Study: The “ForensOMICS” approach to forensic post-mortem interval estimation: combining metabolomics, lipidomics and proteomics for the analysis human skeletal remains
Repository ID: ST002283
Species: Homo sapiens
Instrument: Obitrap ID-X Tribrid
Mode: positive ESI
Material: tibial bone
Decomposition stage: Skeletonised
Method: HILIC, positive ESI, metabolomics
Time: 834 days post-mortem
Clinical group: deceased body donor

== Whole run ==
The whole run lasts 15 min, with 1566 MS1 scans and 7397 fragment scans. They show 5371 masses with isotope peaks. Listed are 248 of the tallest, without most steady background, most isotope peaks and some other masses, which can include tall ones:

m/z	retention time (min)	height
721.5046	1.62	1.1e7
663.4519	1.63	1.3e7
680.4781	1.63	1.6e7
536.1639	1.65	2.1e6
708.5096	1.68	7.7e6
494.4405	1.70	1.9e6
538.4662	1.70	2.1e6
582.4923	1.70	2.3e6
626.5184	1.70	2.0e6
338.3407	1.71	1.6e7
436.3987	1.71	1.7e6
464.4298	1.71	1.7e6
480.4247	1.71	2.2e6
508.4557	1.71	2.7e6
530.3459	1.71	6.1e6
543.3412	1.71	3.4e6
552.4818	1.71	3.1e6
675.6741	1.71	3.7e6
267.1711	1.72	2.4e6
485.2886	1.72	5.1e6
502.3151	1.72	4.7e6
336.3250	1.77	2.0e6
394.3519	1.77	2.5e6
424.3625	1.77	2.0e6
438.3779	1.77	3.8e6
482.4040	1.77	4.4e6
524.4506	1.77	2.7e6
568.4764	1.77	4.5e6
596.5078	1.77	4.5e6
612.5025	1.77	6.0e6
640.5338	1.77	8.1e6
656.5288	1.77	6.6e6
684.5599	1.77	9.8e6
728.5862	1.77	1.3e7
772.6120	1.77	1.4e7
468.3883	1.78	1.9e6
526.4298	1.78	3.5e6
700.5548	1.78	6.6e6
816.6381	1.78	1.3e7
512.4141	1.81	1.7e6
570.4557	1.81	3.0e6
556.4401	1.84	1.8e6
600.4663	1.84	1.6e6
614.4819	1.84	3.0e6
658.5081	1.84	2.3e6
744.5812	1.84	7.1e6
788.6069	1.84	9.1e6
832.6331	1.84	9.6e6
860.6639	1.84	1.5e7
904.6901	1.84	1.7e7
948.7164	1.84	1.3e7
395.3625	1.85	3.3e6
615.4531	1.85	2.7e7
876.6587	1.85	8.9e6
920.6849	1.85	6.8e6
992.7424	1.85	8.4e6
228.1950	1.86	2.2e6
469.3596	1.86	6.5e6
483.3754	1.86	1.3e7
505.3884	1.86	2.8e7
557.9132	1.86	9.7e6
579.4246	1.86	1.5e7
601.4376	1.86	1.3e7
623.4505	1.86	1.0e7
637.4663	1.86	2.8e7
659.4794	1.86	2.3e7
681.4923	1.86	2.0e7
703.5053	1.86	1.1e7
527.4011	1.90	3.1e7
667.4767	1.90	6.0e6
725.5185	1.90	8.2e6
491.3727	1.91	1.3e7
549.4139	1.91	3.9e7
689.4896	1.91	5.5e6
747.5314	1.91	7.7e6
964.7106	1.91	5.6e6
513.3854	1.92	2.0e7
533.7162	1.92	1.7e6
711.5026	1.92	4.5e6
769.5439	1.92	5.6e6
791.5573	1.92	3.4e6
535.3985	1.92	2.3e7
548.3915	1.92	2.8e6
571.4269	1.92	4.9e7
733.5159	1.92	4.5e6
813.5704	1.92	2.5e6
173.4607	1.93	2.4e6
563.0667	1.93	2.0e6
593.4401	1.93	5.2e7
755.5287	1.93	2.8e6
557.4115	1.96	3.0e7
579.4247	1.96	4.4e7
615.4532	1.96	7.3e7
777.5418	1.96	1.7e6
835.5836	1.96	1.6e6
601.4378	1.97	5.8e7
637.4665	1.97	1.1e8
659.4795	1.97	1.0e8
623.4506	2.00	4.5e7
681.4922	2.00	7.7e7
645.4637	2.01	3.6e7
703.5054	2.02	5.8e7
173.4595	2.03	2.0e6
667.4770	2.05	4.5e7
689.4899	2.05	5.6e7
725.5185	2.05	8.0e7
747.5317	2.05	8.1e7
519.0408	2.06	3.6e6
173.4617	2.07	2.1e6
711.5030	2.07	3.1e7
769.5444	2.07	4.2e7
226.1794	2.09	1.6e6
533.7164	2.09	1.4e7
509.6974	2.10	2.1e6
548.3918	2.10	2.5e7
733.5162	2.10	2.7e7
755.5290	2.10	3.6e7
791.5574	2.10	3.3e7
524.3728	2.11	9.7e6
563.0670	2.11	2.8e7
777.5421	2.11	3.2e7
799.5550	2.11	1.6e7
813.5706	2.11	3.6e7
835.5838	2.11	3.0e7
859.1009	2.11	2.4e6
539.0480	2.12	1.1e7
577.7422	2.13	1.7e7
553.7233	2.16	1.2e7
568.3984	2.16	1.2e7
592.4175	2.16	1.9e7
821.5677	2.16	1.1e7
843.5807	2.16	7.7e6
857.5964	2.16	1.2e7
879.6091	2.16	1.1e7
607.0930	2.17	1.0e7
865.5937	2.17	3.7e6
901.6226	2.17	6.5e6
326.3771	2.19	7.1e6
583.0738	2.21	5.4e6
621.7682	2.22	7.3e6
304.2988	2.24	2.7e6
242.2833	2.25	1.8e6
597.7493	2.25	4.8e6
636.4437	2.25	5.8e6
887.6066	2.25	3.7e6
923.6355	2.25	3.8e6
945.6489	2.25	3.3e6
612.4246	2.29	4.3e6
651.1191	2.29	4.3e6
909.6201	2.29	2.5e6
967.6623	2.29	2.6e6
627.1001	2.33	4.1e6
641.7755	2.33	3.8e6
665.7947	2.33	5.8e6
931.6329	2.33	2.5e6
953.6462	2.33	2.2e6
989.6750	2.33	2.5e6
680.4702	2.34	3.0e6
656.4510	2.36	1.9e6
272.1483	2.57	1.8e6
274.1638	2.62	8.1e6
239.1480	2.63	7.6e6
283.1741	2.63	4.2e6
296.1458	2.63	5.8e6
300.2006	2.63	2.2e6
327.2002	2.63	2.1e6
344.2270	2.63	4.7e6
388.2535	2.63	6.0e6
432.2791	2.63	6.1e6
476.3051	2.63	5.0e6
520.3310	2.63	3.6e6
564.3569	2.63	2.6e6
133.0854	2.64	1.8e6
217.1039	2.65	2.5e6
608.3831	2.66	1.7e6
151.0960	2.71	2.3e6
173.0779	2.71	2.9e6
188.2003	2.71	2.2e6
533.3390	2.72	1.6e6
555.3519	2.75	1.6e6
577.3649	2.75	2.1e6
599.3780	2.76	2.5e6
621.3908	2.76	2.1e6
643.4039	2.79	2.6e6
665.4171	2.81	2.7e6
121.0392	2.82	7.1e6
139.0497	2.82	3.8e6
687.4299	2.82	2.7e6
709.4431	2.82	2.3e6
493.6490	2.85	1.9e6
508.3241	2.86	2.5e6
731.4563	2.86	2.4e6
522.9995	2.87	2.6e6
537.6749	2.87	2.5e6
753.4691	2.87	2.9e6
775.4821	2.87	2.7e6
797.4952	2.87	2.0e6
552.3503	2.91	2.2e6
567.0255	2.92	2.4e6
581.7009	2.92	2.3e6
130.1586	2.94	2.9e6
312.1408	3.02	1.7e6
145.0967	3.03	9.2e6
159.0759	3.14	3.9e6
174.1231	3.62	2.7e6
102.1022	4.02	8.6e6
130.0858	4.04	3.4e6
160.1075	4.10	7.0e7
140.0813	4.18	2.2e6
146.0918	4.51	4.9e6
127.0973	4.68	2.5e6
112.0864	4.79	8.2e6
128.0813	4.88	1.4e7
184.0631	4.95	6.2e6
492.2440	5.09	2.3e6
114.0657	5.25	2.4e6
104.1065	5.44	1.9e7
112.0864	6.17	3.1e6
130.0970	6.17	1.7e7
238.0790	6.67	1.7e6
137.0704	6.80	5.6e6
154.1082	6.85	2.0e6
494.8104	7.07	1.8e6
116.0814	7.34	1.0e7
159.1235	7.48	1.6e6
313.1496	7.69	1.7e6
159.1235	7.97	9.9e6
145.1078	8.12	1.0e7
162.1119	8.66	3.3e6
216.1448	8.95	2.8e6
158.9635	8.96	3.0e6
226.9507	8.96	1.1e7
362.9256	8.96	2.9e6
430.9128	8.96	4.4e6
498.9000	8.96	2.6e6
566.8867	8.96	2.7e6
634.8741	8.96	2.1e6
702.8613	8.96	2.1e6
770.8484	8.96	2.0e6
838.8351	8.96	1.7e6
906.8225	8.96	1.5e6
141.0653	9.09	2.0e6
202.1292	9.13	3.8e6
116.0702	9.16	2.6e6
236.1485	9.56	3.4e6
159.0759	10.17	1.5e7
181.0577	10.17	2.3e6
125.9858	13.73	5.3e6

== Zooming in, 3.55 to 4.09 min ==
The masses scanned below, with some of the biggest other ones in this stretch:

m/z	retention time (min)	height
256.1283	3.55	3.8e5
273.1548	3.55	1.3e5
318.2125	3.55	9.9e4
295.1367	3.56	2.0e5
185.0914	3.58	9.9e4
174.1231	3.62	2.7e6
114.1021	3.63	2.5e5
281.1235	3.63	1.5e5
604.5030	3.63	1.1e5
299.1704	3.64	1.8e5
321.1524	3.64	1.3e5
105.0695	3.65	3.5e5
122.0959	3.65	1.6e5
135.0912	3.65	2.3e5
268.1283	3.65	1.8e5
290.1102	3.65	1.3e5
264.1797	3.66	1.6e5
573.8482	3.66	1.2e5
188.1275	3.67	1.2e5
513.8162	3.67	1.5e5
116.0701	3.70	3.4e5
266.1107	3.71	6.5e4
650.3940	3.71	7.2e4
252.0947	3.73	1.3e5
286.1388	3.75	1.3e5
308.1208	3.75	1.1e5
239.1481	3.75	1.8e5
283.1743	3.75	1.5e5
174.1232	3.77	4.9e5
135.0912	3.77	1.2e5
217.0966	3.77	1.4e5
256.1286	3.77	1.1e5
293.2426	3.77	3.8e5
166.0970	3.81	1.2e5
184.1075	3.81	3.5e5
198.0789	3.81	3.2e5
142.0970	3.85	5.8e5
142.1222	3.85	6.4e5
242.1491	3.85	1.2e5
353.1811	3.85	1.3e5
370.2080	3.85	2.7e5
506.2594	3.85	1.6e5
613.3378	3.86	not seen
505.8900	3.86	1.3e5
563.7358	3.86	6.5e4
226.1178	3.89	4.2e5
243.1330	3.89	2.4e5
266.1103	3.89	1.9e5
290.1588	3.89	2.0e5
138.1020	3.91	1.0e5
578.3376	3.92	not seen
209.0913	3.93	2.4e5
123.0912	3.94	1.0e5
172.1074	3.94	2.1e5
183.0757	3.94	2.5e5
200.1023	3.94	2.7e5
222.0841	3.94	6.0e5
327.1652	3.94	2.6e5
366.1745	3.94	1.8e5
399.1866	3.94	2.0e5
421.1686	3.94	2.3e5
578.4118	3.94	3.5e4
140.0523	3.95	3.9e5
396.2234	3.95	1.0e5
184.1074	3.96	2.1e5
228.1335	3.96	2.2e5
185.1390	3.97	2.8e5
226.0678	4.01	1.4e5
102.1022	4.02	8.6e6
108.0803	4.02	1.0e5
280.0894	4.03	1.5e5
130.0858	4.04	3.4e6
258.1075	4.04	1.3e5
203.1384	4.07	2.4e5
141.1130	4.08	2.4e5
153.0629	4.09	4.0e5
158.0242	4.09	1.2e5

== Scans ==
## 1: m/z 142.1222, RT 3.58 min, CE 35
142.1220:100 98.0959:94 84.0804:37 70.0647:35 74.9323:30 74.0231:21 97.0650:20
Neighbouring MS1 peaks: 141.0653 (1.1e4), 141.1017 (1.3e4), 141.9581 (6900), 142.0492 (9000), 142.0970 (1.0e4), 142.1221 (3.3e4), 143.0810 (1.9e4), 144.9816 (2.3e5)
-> Ion C8H16NO+, likely [M+H]+ of C8H15NO; structure open. Estimated probability 0.87.
Possible structures for C8H15NO [M+H]+ (probability): 0.20 1-piperidin-1-ylpropan-2-one, CC(=O)CN1CCCCC1 | 0.04 3-(1-Pyrrolidinyl)-2-butanone, CC(=O)C(C)N1CCCC1 | 0.76 not listed
Peak formulas, by exact mass: 142.1220 C8H16NO+ precursor | 98.0959 C6H12N+ loss of C2H4O | 97.0650 C6H9O+ loss of C2H7N | 84.0804 C5H10N+ loss of C3H6O | 70.0647 C4H8N+ loss of C4H8O

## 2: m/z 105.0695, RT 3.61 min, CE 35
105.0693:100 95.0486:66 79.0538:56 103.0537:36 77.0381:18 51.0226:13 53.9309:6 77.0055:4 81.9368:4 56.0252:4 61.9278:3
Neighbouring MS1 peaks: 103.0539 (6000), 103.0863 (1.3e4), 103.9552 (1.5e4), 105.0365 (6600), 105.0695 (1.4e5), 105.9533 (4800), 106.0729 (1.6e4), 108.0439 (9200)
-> Composition C8H9+; not identified further.

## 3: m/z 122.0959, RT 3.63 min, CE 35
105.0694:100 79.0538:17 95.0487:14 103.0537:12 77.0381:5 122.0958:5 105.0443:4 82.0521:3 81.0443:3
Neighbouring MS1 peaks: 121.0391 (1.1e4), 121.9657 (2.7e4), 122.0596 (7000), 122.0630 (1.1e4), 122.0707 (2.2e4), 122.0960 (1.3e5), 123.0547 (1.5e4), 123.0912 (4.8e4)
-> Neutral formula C8H11N ([M+H]+); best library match Phenethylamine, SMILES C(CN)c1ccccc1.
Peak formulas, by exact mass: 122.0958 C8H12N+ precursor | 105.0694 C8H9+ loss of NH3 | 79.0538 C6H7+ loss of C2H5N | 77.0381 C6H5+ phenyl

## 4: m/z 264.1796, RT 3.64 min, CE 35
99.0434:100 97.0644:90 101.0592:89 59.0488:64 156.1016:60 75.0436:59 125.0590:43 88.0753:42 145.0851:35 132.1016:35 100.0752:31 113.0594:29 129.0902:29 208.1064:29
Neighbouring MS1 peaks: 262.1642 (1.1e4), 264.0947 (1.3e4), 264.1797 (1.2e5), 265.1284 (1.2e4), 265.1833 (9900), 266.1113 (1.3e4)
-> Composition C12H26NO5+; not identified further. Estimated probability 0.97.
Peak formulas, by exact mass: 145.0851 C7H13O3+ | 132.1016 C6H14NO2+ | 129.0902 C7H13O2+ | 125.0590 C7H9O2+ | 113.0594 C6H9O2+ | 101.0592 C5H9O2+ | 100.0752 C5H10NO+ | 99.0434 C5H7O2+ | 97.0644 C6H9O+ | 88.0753 C4H10NO+ | 75.0436 C3H7O2+ | 59.0488 C3H7O+

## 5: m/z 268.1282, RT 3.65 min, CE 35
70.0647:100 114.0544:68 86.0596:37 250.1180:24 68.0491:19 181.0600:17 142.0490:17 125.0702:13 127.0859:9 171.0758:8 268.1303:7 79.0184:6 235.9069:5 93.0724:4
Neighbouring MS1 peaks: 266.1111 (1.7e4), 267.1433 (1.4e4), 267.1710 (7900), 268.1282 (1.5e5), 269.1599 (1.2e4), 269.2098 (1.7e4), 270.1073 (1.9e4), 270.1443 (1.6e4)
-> Ion C12H18N3O4+, likely [M+H]+ of C12H17N3O4; structure open. Estimated probability 0.95.
Peak formulas, by exact mass: 268.1303 C12H18N3O4+ precursor | 250.1180 C12H16N3O3+ loss of H2O | 181.0600 C8H9N2O3+ loss of C4H9NO | 171.0758 C7H11N2O3+ loss of C5H7NO | 142.0490 C6H8NO3+ | 127.0859 C6H11N2O+ | 125.0702 C6H9N2O+ | 114.0544 C5H8NO2+ | 86.0596 C4H8NO+ | 79.0184 C5H3O+ | 70.0647 C4H8N+ | 68.0491 C4H6N+

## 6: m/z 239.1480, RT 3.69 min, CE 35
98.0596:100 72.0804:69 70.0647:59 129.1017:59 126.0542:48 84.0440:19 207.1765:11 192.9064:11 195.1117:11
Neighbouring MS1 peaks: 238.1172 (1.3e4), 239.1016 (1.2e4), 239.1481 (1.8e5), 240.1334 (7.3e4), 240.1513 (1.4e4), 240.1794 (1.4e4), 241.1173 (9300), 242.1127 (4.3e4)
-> No confident formula. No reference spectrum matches.

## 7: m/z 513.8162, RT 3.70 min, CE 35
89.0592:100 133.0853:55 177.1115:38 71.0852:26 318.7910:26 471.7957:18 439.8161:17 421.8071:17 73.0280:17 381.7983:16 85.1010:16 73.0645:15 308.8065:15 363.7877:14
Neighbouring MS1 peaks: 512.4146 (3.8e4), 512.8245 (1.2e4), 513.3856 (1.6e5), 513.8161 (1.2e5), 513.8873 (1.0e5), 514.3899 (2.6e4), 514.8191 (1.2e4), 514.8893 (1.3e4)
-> Likely inorganic or metal-containing ion. Estimated probability 0.80. The spectrum may be mixed.

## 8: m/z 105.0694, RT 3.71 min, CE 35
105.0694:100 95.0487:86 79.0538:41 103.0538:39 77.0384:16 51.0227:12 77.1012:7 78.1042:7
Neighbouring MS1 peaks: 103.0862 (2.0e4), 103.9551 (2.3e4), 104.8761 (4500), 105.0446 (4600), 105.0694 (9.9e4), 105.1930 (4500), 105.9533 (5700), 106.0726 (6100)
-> Elutes with scan 3, and the two masses fit one molecule, C8H11N, as [M+H]+ there and [M+H-NH3]+ here. So this ion is probably C8H9+.

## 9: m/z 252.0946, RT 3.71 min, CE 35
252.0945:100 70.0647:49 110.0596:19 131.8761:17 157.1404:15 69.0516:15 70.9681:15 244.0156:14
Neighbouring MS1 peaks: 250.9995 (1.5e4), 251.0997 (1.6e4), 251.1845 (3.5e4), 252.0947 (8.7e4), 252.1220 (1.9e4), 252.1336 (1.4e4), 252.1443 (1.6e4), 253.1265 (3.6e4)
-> Composition C9H15N3NaO4+; not identified further. This ion alone may not settle the call.

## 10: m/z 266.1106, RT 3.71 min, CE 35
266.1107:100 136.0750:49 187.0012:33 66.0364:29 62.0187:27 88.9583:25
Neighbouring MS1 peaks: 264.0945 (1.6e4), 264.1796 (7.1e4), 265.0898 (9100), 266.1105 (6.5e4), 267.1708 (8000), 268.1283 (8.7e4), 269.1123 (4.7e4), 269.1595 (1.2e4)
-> Composition C10H17N3NaO4+; not identified further. This ion alone may not settle the call.

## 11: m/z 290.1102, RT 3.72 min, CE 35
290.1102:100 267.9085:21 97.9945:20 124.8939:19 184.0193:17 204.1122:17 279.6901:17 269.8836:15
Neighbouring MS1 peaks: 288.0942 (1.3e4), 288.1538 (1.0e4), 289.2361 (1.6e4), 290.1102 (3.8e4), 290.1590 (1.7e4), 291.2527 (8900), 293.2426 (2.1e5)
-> Ion formula probably C12H17N3NaO4+. This ion alone may not settle the call.

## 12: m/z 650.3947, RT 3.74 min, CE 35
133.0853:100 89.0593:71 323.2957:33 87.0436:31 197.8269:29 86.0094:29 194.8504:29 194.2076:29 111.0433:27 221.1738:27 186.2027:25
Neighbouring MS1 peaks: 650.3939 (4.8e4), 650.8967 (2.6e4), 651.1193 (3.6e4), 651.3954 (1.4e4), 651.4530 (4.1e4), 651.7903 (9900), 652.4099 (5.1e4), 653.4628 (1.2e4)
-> Tentatively COC(=O)CCOCCOCCOCCOCCOCCOCCOCCOCCOCCOCCOCCOCCO (C28H56O15, [M+NH4]+). A better scan would help confirm this. Estimated probability 0.54.
Possible structures for C28H56O15 [M+NH4]+ (probability): 0.54 COC(=O)CCOCCOCCOCCOCCOCCOCCOCCOCCOCCOCCOCCOCCO | 0.46 not listed
Peak formulas, by exact mass: 221.1738 C11H25O4+ | 133.0853 C6H13O3+ | 111.0433 C6H7O2+ | 89.0593 C4H9O2+ | 87.0436 C4H7O2+

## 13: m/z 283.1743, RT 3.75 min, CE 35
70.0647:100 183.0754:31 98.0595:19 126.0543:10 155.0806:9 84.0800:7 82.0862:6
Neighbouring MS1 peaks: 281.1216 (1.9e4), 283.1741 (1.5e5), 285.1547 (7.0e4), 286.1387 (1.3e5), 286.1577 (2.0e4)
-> No confident formula. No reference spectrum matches.

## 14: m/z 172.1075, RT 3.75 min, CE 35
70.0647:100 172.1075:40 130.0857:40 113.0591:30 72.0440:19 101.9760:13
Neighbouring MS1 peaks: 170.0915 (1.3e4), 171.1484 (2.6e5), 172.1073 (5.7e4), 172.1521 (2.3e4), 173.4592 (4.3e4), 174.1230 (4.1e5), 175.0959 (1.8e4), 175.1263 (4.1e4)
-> Ion C7H14N3O2+, likely [M+H]+ of C7H13N3O2; structure open. Estimated probability 0.75.
Possible structures for C7H13N3O2 [M+H]+ (probability): 0.06 methyl (2S)-1-carbamimidoylpyrrolidine-2-carboxylate, COC(=O)C1CCCN1C(=N)N | 0.05 2-(1-carbamimidoylpyrrolidin-2-yl)acetic acid, N=C(N)N1CCCC1CC(=O)O | 0.03 2-(4,5-dioxohexyl)guanidine, CC(=O)C(=O)CCCNC(=N)N | 0.86 not listed
Peak formulas, by exact mass: 172.1075 C7H14N3O2+ precursor | 130.0857 C6H12NO2+ loss of CH2N2 | 113.0591 C6H9O2+ loss of CH5N3 | 72.0440 C3H6NO+ | 70.0647 C4H8N+

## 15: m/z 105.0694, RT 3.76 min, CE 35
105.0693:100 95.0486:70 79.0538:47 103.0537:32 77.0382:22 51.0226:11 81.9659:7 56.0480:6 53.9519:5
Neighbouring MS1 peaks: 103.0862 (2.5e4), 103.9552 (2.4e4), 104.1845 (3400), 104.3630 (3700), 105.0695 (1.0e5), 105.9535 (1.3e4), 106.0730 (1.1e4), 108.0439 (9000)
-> Appears at about the same time as scan 3, and together they fit one molecule, C8H11N, as [M+H]+ there and [M+H-NH3]+ here. That would make the ion C8H9+.

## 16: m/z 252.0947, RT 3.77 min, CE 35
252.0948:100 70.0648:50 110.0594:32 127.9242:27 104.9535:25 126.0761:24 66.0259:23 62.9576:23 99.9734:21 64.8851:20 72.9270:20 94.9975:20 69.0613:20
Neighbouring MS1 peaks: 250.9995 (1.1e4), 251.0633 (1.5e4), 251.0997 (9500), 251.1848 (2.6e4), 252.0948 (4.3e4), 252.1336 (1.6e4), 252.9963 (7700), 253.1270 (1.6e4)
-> Composition C9H15N3NaO4+; not identified further. This ion alone may not settle the call.

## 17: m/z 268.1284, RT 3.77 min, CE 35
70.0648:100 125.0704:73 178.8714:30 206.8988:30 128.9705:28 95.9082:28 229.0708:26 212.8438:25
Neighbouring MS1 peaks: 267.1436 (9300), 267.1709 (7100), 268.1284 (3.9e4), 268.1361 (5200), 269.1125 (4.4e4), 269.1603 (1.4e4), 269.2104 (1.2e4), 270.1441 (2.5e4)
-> Ion formula probably C12H18N3O4+. Estimated probability 0.51.
Peak formulas, by exact mass: 125.0704 C6H9N2O+ | 70.0648 C4H8N+

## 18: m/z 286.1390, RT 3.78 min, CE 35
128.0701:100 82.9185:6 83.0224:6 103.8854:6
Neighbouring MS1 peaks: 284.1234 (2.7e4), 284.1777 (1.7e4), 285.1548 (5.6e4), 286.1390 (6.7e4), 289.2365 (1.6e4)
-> Ion formula probably C12H20N3O5+. Estimated probability 0.51.
Peak formulas, by exact mass: 128.0701 C6H10NO2+

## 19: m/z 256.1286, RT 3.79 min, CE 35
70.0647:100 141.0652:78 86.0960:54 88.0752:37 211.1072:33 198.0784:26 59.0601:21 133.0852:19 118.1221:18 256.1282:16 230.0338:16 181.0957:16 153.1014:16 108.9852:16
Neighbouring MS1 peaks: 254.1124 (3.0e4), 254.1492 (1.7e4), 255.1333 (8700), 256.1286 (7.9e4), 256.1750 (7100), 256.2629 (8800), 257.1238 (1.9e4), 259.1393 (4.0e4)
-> Ion C11H18N3O4+, likely [M+H]+ of C11H17N3O4; structure open. Estimated probability 0.85.
Peak formulas, by exact mass: 256.1282 C11H18N3O4+ precursor | 211.1072 C10H15N2O3+ loss of CH3NO | 181.0957 C9H13N2O2+ loss of C2H5NO2 | 153.1014 C8H13N2O+ | 141.0652 C6H9N2O2+ | 133.0852 C6H13O3+ | 88.0752 C4H10NO+ | 86.0960 C5H12N+ | 70.0647 C4H8N+ | 59.0601 C2H7N2+

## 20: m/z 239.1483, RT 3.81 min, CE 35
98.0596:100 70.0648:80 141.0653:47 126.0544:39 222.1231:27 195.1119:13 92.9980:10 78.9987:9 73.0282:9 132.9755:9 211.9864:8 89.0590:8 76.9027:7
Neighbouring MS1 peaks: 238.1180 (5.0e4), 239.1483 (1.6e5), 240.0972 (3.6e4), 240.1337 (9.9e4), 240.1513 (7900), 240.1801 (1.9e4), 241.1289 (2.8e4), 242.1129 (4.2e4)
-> No confident formula. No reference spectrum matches.

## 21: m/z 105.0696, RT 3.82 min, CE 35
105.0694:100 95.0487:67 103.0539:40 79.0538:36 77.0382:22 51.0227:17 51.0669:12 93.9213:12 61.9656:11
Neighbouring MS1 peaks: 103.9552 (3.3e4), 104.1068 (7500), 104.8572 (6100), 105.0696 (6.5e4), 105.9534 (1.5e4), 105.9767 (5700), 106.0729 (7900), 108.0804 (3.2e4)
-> Elutes with scan 3, and the two masses fit one molecule, C8H11N, as [M+H]+ there and [M+H-NH3]+ here. That would make the ion C8H9+.

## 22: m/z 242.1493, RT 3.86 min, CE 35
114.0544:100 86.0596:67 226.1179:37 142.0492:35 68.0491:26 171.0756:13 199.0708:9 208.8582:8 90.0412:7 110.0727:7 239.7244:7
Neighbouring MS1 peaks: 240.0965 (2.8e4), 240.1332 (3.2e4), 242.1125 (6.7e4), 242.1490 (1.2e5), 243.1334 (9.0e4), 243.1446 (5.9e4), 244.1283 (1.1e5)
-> Ion formula probably C11H20N3O3+. Estimated probability 0.52.
Peak formulas, by exact mass: 226.1179 C10H16N3O3+ loss of CH4 | 171.0756 C7H11N2O3+ loss of C4H9N | 142.0492 C6H8NO3+ | 114.0544 C5H8NO2+ | 86.0596 C4H8NO+ | 68.0491 C4H6N+

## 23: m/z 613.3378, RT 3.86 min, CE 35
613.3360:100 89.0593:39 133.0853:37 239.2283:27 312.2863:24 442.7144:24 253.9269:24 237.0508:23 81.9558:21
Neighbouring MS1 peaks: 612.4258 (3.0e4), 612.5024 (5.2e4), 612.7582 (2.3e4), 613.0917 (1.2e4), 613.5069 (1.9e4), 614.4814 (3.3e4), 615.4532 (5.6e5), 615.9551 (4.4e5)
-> [M+Na]+ of C26H54O14, probably HO-PEG13-OH, OCCOCCOCCOCCOCCOCCOCCOCCOCCOCCOCCOCCOCCO.

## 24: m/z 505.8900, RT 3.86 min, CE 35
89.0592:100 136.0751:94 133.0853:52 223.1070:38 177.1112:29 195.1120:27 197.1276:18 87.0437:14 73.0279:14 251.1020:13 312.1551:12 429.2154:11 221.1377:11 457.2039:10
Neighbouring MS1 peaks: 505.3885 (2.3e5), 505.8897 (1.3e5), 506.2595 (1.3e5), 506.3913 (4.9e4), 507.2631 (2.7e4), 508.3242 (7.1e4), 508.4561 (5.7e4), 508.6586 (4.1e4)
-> No confident formula. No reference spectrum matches. The spectrum may be mixed.

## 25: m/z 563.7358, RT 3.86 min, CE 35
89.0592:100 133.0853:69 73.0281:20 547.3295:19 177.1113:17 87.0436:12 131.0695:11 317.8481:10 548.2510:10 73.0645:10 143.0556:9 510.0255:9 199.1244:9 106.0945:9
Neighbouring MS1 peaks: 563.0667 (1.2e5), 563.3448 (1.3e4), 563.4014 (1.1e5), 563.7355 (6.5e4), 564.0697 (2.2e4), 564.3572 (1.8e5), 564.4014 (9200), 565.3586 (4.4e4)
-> No confident formula. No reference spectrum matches. The spectrum may be mixed.

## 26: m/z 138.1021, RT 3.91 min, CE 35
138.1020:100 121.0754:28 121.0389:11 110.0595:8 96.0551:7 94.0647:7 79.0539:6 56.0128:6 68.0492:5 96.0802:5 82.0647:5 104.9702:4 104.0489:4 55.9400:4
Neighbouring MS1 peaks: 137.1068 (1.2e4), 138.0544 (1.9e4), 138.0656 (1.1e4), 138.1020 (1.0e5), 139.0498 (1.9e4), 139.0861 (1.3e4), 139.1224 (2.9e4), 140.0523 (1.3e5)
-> Ion C7H12N3+, likely [M+H]+ of C7H11N3; structure open. Estimated probability 0.72.
Peak formulas, by exact mass: 138.1020 C7H12N3+ precursor | 121.0754 C7H9N2+ loss of NH3 | 96.0802 C6H10N+ loss of CH2N2 | 96.0551 C4H6N3+ loss of C3H6 | 94.0647 C6H8N+ loss of CH4N2 | 82.0647 C5H8N+ loss of C2H4N2 | 79.0539 C6H7+ loss of CH5N3 | 68.0492 C4H6N+ loss of C3H6N2

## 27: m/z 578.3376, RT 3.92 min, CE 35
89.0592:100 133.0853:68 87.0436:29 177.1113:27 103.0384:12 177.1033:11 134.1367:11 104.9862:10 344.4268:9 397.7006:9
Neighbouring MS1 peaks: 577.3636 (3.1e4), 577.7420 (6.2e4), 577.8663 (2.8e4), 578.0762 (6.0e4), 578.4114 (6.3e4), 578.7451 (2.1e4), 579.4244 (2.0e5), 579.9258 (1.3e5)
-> Ion formula probably C24H52NO14+. Estimated probability 0.85.
Peak formulas, by exact mass: 177.1113 C8H17O4+ | 133.0853 C6H13O3+ | 103.0384 C4H7O3+ | 89.0592 C4H9O2+ | 87.0436 C4H7O2+

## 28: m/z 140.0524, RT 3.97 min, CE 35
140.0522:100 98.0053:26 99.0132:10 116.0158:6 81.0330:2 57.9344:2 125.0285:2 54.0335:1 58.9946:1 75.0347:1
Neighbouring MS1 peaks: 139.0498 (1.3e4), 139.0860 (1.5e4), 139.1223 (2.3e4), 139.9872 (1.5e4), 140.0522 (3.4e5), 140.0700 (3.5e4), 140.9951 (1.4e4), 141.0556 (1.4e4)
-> Ion formula probably C7H10NS+. Estimated probability 0.70.
Peak formulas, by exact mass: 140.0522 C7H10NS+ precursor | 98.0053 C4H4NS+ loss of C3H6 | 58.9946 C2H3S+ loss of C5H7N | 54.0335 C3H4N+ loss of C4H6S

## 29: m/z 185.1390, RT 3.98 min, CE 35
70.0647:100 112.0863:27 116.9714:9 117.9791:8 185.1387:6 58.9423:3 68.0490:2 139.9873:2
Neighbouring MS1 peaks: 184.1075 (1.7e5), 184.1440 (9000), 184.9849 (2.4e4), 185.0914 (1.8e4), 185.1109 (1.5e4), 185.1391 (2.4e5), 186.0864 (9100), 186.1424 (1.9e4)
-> Composition C8H17N4O+; not identified further. Estimated probability 0.97.
Peak formulas, by exact mass: 185.1387 C8H17N4O+ precursor | 112.0863 C5H10N3+ loss of C3H7NO | 70.0647 C4H8N+

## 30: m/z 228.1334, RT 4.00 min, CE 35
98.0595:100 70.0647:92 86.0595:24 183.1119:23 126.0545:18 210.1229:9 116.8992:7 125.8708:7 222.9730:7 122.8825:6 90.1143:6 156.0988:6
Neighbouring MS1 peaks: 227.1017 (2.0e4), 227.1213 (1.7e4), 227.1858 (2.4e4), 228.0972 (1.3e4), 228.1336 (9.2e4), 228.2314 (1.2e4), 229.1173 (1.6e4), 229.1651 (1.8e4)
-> Ion formula probably C10H18N3O3+. Estimated probability 0.87. Likely class: Carboxylic acids and derivatives.
Possible structures for C10H17N3O3 [M+H]+ (probability): 0.11 NC(=O)CCCNC(=O)C1CCCN1C=O (in silico) | 0.89 not listed
Peak formulas, by exact mass: 210.1229 C10H16N3O2+ loss of H2O | 183.1119 C9H15N2O2+ loss of CH3NO | 126.0545 C6H8NO2+ | 98.0595 C5H8NO+ | 86.0595 C4H8NO+ | 70.0647 C4H8N+

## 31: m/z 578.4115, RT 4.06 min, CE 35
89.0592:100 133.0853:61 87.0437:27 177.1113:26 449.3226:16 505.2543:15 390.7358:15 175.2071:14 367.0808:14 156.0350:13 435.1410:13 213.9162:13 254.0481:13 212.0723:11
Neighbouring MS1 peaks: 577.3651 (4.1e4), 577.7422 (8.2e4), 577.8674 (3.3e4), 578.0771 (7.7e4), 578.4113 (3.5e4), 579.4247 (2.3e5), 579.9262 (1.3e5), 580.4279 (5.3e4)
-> No confident formula. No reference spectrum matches. The spectrum may be mixed.

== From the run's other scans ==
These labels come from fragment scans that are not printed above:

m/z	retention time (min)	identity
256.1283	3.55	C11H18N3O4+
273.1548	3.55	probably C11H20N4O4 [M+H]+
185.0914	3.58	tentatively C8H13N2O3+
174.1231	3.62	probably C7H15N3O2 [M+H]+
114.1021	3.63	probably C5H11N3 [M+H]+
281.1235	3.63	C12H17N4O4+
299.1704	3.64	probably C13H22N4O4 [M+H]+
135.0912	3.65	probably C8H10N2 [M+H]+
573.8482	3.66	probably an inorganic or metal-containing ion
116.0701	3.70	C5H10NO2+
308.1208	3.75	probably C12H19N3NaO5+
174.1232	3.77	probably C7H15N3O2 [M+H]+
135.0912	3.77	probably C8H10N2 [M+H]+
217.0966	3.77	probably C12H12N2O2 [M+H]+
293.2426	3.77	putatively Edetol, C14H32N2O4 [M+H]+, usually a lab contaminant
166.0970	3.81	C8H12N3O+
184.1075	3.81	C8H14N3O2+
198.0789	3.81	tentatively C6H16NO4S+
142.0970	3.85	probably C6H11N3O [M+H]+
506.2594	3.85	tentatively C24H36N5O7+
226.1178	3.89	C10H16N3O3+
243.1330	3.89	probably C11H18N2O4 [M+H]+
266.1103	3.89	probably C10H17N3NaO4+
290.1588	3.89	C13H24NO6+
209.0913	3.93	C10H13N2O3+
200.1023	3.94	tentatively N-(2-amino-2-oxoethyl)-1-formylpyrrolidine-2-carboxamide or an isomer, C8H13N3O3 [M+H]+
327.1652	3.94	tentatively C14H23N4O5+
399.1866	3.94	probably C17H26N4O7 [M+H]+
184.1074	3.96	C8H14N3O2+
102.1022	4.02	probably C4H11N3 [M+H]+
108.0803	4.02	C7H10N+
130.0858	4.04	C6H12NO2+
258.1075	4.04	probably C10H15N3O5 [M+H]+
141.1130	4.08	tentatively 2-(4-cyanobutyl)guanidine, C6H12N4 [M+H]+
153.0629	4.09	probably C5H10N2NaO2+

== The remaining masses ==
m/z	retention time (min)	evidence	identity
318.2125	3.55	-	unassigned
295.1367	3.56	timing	probably [M+Na]+ of the molecule that gives 273.1548 (C11H20N4O4)
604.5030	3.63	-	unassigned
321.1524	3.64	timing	probably [M+Na]+ of the molecule that gives 299.1704 (C13H22N4O4)
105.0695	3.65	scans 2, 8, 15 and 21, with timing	probably [M+H-NH3]+ of the molecule that gives 122.0959 (putatively Phenethylamine)
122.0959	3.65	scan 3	putatively Phenethylamine, C8H11N [M+H]+
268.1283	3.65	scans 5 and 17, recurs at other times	probably C12H17N3O4 [M+H]+ (perhaps background, or a peak's tail)
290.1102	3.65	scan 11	tentatively C12H17N3NaO4+
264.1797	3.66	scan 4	C12H26NO5+
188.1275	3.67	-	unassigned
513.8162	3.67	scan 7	probably an inorganic or metal-containing ion
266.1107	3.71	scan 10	probably C10H17N3NaO4+
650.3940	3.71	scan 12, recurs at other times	tentatively COC(=O)CCOCCOCCOCCOCCOCCOCCOCCOCCOCCOCCOCCOCCO, C28H56O15 [M+NH4]+, usually a lab contaminant (perhaps background, or a peak's tail)
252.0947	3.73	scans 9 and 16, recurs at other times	probably C9H15N3NaO4+ (perhaps background, or a peak's tail)
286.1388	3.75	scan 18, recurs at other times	tentatively C12H20N3O5+ (perhaps background, or a peak's tail)
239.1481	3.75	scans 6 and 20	unassigned
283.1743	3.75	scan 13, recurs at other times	unassigned (perhaps background, or a peak's tail)
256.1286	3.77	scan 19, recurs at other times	probably C11H17N3O4 [M+H]+ (perhaps background, or a peak's tail)
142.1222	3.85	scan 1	probably C8H15NO [M+H]+
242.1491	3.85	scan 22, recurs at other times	tentatively C11H20N3O3+ (perhaps background, or a peak's tail)
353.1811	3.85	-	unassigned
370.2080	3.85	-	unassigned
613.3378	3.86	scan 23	likely HO-PEG13-OH, C26H54O14 [M+Na]+, usually a lab contaminant (not in the survey scan, so doubtful)
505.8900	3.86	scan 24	unassigned
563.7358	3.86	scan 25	unassigned
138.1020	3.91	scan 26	probably C7H11N3 [M+H]+
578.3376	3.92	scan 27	tentatively C24H52NO14+ (not in the survey scan, so doubtful)
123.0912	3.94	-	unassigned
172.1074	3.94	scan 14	probably C7H13N3O2 [M+H]+
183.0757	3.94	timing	probably [M+H-NH3]+ of the molecule that gives 200.1023 (C8H13N3O3)
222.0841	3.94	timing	probably [M+Na]+ of the molecule that gives 200.1023 (C8H13N3O3)
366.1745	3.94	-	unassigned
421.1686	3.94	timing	probably [M+Na]+ of the molecule that gives 399.1866 (C17H26N4O7)
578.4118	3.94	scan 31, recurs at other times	unassigned (perhaps background, or a peak's tail)
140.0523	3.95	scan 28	tentatively C7H10NS+
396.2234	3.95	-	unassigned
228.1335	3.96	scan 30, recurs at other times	tentatively C10H18N3O3+ (perhaps background, or a peak's tail)
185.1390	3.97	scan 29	C8H17N4O+
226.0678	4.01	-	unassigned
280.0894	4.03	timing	probably [M+Na]+ of the molecule that gives 258.1075 (C10H15N3O5)
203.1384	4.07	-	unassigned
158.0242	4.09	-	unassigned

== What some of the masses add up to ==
- At 3.55 min, 2 masses probably come from one molecule, C11H20N4O4: 273.1548 [M+H]+ and 295.1367 [M+Na]+.
- At 3.64 min, 2 masses probably come from one molecule, C13H22N4O4: 299.1704 [M+H]+ and 321.1524 [M+Na]+.
- At 3.65 min, 2 masses probably come from one molecule, putatively Phenethylamine (C8H11N): 122.0959 [M+H]+ and 105.0695 [M+H-NH3]+.
- At 3.94 min, 3 masses probably come from one molecule, tentatively N-(2-amino-2-oxoethyl)-1-formylpyrrolidine-2-carboxamide or an isomer (C8H13N3O3): 200.1023 [M+H]+, 222.0841 [M+Na]+ and 183.0757 [M+H-NH3]+.
- At 3.94 min, 2 masses probably come from one molecule, C17H26N4O7: 399.1866 [M+H]+ and 421.1686 [M+Na]+.
- At 4.04 min, 2 masses probably come from one molecule, C10H15N3O5: 258.1075 [M+H]+ and 280.0894 [M+Na]+.